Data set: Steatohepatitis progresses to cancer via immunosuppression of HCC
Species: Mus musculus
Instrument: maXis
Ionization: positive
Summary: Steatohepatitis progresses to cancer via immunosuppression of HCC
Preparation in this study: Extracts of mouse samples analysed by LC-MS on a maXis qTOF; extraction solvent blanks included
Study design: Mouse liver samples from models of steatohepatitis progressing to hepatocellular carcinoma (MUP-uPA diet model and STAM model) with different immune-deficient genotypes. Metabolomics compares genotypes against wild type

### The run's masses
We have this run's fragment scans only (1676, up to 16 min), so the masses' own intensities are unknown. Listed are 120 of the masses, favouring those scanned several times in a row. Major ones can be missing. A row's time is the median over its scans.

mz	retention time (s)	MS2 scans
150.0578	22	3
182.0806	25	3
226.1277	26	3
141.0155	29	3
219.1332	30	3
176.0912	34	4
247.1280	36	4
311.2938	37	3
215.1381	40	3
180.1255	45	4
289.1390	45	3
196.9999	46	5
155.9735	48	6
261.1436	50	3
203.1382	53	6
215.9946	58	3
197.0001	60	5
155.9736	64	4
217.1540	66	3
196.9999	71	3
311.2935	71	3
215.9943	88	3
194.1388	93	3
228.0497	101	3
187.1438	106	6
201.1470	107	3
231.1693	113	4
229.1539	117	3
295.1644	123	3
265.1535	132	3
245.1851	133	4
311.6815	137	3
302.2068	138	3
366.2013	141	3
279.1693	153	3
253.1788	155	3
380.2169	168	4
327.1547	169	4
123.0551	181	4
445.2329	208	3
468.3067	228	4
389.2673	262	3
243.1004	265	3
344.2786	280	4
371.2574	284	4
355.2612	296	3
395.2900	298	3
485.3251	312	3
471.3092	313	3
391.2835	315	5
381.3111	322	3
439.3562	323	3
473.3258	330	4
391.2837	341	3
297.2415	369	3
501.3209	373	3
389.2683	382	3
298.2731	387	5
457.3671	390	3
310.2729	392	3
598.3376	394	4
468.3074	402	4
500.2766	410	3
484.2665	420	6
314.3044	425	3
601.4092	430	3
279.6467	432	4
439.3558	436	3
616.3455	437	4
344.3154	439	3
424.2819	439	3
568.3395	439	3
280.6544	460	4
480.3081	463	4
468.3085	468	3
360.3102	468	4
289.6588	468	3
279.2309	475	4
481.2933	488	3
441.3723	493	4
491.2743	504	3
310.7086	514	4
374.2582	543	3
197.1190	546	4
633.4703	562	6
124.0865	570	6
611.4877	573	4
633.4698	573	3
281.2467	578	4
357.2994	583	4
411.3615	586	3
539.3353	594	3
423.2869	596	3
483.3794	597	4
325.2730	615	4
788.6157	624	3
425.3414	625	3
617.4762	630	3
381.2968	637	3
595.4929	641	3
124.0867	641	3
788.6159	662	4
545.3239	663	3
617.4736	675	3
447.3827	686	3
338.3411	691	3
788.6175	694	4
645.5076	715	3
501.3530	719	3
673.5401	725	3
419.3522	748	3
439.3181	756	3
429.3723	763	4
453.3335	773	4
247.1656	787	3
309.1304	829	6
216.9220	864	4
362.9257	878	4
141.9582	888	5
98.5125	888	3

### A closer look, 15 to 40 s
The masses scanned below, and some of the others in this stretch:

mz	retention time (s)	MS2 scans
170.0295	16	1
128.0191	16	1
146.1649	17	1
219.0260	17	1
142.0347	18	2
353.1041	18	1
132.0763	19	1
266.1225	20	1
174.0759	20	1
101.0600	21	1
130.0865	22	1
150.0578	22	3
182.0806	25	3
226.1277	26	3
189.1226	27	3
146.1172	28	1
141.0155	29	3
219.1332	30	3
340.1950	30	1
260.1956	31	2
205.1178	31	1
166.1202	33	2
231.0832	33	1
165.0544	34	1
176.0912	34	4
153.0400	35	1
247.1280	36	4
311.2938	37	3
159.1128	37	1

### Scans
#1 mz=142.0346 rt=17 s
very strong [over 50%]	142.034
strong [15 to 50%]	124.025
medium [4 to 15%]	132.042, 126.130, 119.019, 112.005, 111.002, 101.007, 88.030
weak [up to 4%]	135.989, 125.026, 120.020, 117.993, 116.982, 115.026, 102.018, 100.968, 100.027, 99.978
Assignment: Mass differences fit H2O to 124.025. Small ions: 102.018 C3H4NO3+.

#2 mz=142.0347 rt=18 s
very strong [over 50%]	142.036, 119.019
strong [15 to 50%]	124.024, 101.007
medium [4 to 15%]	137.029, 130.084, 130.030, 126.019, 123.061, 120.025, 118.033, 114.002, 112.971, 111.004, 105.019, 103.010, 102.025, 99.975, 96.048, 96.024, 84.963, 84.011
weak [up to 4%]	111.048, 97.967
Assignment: Mass differences fit H2O to 124.024.

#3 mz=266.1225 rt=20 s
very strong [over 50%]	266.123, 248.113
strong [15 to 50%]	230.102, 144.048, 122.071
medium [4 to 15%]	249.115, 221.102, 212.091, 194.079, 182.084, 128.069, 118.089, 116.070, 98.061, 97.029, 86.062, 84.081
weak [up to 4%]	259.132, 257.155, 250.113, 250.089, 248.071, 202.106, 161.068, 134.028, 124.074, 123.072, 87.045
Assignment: [M+H]+ of C10H19NO7; a weak lead is 1-[(3-carboxypropyl)amino]-1-deoxy-fructofuranose, O=C(O)CCCNCC1(O)OC(CO)C(O)C1O or something close to it. Estimated probability 0.50. Class: Carboxylic acids and derivatives.
Chance of each structure for C10H19NO7 [M+H]+:
1-[(3-carboxypropyl)amino]-1-deoxy-fructofuranose, O=C(O)CCCNCC1(O)OC(CO)C(O)C1O: 0.37
O=C(O)CCCNCC1(O)OCC(O)C(O)C1O: 0.03
something else: 0.60
Annotated peaks:
84.081 C5H10N+ (loss of C5H10O7)
97.029 C5H5O2+
98.061 C5H8NO+ (loss of C5H12O6)
116.070 C5H10NO2+ (loss of C5H10O5)
212.091 C10H14NO4+ (loss of 3 H2O)
221.102 C9H17O6+ (loss of CH3NO)
230.102 C10H16NO5+ (loss of 2 H2O)
248.113 C10H18NO6+ (loss of H2O)
266.123 precursor

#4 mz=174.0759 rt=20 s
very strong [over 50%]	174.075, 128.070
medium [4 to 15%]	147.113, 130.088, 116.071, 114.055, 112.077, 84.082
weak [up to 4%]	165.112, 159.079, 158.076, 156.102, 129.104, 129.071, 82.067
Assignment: Ion formula probably C7H12NO4+. The call may need more than this one scan. Estimated probability 0.58.
Annotated peaks:
84.082 C5H10N+ (loss of C2H2O4)
114.055 C5H8NO2+ (loss of C2H4O2)
116.071 C5H10NO2+ (loss of C2H2O2)
128.070 C6H10NO2+ (loss of CH2O2)
174.075 precursor

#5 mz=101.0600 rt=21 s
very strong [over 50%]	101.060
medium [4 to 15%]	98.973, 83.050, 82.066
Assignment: Ion formula probably C5H9O2+. Estimated probability 0.62.
Annotated peaks:
83.050 C5H7O+ (loss of H2O)
101.060 precursor

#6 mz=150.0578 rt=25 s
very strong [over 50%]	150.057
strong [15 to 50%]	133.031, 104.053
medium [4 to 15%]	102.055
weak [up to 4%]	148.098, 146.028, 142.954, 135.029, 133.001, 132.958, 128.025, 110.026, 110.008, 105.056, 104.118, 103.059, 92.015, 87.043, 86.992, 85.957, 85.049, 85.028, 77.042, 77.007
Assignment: [M+H]+ of C5H11NO2S, probably Methionine, CSCCC(N)C(=O)O. Estimated probability 0.89. Class: Carboxylic acids and derivatives.
Chance of each structure for C5H11NO2S [M+H]+:
Methionine, CSCCC(N)C(=O)O: 0.89
something else: 0.11
Annotated peaks:
85.028 C4H5O2+
102.055 C4H8NO2+ (loss of CH4S)
104.053 C4H10NS+ (loss of CH2O2)
133.031 C5H9O2S+ (loss of NH3)
150.057 precursor

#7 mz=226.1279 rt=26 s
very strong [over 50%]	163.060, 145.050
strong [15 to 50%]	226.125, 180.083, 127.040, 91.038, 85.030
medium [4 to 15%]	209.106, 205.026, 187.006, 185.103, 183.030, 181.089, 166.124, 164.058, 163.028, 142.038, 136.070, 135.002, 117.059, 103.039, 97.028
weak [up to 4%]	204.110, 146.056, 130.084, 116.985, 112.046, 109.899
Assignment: Ion formula probably C8H20NO6+. A better scan would help confirm this. Estimated probability 0.90.
Annotated peaks:
97.028 C5H5O2+
103.039 C4H7O3+
145.050 C6H9O4+
163.060 C6H11O5+
226.125 precursor

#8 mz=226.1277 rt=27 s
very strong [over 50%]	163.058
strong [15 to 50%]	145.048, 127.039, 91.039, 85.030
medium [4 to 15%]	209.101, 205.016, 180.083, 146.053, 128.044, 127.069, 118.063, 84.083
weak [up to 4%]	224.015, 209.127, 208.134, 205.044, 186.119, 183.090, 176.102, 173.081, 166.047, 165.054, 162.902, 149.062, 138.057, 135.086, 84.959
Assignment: Ion formula probably C8H20NO6+. A better scan would help confirm this. Some main peaks are unassigned, so the spectrum may be mixed.

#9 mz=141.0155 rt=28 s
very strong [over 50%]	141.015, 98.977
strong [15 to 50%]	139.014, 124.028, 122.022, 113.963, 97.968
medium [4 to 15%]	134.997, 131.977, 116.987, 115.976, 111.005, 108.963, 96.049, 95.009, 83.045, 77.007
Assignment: Mass differences fit CH2O to 111.005, CH2O2 to 95.009.

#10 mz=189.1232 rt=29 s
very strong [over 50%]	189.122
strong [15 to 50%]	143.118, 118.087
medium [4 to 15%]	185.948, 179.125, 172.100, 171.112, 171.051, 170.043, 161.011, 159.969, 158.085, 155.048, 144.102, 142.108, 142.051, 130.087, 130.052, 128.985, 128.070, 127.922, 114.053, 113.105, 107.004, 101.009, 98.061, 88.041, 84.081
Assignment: Likely formula C8H16N2O3 ([M+H]+, ion C8H17N2O3+).

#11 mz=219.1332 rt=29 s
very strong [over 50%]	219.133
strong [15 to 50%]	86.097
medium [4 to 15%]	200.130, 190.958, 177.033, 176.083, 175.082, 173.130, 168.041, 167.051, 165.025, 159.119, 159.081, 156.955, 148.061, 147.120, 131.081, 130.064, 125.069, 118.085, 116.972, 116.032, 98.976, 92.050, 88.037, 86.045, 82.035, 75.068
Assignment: Ion formula probably C9H19N2O4+.

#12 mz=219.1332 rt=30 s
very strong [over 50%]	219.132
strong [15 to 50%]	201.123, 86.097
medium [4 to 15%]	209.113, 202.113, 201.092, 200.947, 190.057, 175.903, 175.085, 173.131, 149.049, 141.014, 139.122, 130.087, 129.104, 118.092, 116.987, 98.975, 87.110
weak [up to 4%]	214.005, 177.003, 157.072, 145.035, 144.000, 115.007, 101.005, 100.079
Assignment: Likely formula C9H18N2O4 ([M+H]+, ion C9H19N2O4+).

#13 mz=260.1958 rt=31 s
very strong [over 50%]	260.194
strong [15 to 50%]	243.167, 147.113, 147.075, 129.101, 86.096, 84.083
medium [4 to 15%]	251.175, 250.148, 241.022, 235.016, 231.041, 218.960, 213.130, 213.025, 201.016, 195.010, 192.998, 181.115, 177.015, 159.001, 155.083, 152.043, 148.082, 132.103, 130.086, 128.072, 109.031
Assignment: Small ions: 132.103 C6H14NO2+, 130.086 C6H12NO2+, 86.096 C5H12N+.

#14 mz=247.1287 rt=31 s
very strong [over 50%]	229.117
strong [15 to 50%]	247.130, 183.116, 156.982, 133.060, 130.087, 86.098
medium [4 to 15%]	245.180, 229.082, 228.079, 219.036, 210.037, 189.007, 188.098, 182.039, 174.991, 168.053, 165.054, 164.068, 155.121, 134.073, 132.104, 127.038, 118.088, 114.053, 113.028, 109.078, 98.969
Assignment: Ion formula probably C10H19N2O5+. A better scan would help confirm this. Estimated probability 0.79.
Annotated peaks:
127.038 C6H7O3+ (loss of C4H12N2O2)
130.087 C6H12NO2+ (loss of C4H7NO3)
133.060 C4H9N2O3+ (loss of C6H10O2)
165.054 C9H9O3+
229.117 C10H17N2O4+ (loss of H2O)
247.130 precursor

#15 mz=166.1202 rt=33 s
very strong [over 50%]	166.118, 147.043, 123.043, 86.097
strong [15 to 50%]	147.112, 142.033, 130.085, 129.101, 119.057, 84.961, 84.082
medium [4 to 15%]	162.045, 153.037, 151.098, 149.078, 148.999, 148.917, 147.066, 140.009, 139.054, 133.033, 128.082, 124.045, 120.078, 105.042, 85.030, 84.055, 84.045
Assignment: Small ions: 86.097 C5H12N+.

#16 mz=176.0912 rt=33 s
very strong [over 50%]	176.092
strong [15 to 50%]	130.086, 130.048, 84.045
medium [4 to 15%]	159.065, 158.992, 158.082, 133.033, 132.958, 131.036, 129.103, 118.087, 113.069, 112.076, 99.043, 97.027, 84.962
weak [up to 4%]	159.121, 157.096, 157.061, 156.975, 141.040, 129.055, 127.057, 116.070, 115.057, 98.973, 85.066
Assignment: Likely formula C7H13NO4 ([M+H]+, ion C7H14NO4+).

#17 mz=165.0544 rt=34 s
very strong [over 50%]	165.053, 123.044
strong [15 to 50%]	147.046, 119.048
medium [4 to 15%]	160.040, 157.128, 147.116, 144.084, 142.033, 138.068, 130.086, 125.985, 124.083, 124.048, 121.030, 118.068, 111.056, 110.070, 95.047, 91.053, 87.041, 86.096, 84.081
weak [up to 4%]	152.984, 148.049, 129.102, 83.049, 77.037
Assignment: Composition C9H9O3+; not identified further. Estimated probability 1.00.
Annotated peaks:
83.049 C5H7O+ (loss of C4H2O2)
119.048 C8H7O+ (loss of CH2O2)
123.044 C7H7O2+ (loss of C2H2O)
165.053 precursor

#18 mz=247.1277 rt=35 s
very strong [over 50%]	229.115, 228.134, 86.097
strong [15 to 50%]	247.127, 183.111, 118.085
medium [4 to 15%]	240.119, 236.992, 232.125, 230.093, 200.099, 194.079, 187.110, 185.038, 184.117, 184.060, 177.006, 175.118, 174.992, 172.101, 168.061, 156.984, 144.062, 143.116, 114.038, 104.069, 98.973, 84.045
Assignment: Likely formula C10H18N2O5 ([M+H]+, ion C10H19N2O5+).

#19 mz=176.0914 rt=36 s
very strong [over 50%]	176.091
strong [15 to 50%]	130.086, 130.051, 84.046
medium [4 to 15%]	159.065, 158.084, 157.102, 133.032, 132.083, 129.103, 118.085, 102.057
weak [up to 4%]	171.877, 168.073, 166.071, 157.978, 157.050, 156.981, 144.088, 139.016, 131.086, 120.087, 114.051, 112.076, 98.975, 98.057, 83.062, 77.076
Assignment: Likely formula C7H13NO4 ([M+H]+, ion C7H14NO4+).

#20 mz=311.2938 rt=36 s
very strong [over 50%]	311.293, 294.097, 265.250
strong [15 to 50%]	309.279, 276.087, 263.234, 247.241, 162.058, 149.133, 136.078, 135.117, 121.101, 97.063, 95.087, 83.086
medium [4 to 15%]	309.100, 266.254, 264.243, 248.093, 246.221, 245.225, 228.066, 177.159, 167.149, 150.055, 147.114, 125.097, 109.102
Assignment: Composition C20H39O2+; not identified further.

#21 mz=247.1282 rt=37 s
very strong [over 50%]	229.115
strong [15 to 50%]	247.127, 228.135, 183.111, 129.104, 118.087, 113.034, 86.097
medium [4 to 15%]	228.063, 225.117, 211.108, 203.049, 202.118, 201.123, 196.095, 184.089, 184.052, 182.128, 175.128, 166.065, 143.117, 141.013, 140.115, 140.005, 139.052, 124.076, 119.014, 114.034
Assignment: Ion formula probably C10H19N2O5+. A better scan would help confirm this.

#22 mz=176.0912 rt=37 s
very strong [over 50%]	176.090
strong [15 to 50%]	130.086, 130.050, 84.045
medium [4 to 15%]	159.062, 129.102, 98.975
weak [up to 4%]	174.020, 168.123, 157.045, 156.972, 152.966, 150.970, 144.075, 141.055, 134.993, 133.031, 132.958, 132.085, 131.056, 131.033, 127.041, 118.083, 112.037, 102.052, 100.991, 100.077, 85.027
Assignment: Likely formula C7H13NO4 ([M+H]+, ion C7H14NO4+). A better scan would help confirm this. Estimated probability 0.91.
Chance of each structure for C7H13NO4 [M+H]+:
Poly(gamma-ethyl L-glutamate), CCOC(=O)CCC(N)C(=O)O: 0.39
something else: 0.61
Annotated peaks:
84.045 C4H6NO+ (loss of C3H8O3)
130.050 C5H8NO3+ (loss of C2H6O)
130.086 C6H12NO2+ (loss of CH2O2)
131.033 C5H7O4+ (loss of C2H7N)
141.055 C7H9O3+ (loss of H2O + NH3)
176.090 precursor

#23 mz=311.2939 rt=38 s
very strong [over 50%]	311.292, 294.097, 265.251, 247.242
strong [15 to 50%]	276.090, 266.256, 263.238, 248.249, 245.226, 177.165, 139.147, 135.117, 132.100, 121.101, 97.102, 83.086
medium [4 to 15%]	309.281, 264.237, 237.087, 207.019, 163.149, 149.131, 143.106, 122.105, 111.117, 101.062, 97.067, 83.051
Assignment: Likely formula C20H38O2 ([M+H]+, ion C20H39O2+).

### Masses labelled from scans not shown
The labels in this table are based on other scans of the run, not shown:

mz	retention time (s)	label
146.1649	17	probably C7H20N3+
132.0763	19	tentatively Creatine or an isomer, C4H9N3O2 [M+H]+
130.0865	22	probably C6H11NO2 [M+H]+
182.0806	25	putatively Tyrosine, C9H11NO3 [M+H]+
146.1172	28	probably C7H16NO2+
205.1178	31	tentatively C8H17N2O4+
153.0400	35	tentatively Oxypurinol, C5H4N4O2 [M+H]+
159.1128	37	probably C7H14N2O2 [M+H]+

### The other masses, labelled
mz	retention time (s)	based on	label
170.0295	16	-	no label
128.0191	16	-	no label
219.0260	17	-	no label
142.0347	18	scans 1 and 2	no label
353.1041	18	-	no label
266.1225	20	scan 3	tentatively 1-[(3-carboxypropyl)amino]-1-deoxy-fructofuranose or an isomer, C10H19NO7 [M+H]+
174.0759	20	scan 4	tentatively C7H12NO4+
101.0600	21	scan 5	tentatively C5H9O2+
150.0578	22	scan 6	likely Methionine, C5H11NO2S [M+H]+
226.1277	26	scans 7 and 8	tentatively C8H20NO6+
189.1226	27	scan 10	probably C8H16N2O3 [M+H]+
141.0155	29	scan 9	no label
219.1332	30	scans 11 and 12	probably C9H18N2O4 [M+H]+
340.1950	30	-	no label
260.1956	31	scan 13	no label
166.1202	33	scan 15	no label
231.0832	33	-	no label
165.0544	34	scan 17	C9H9O3+
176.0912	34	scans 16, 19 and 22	probably C7H13NO4 [M+H]+
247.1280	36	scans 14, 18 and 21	probably C10H18N2O5 [M+H]+
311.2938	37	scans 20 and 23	probably C20H38O2 [M+H]+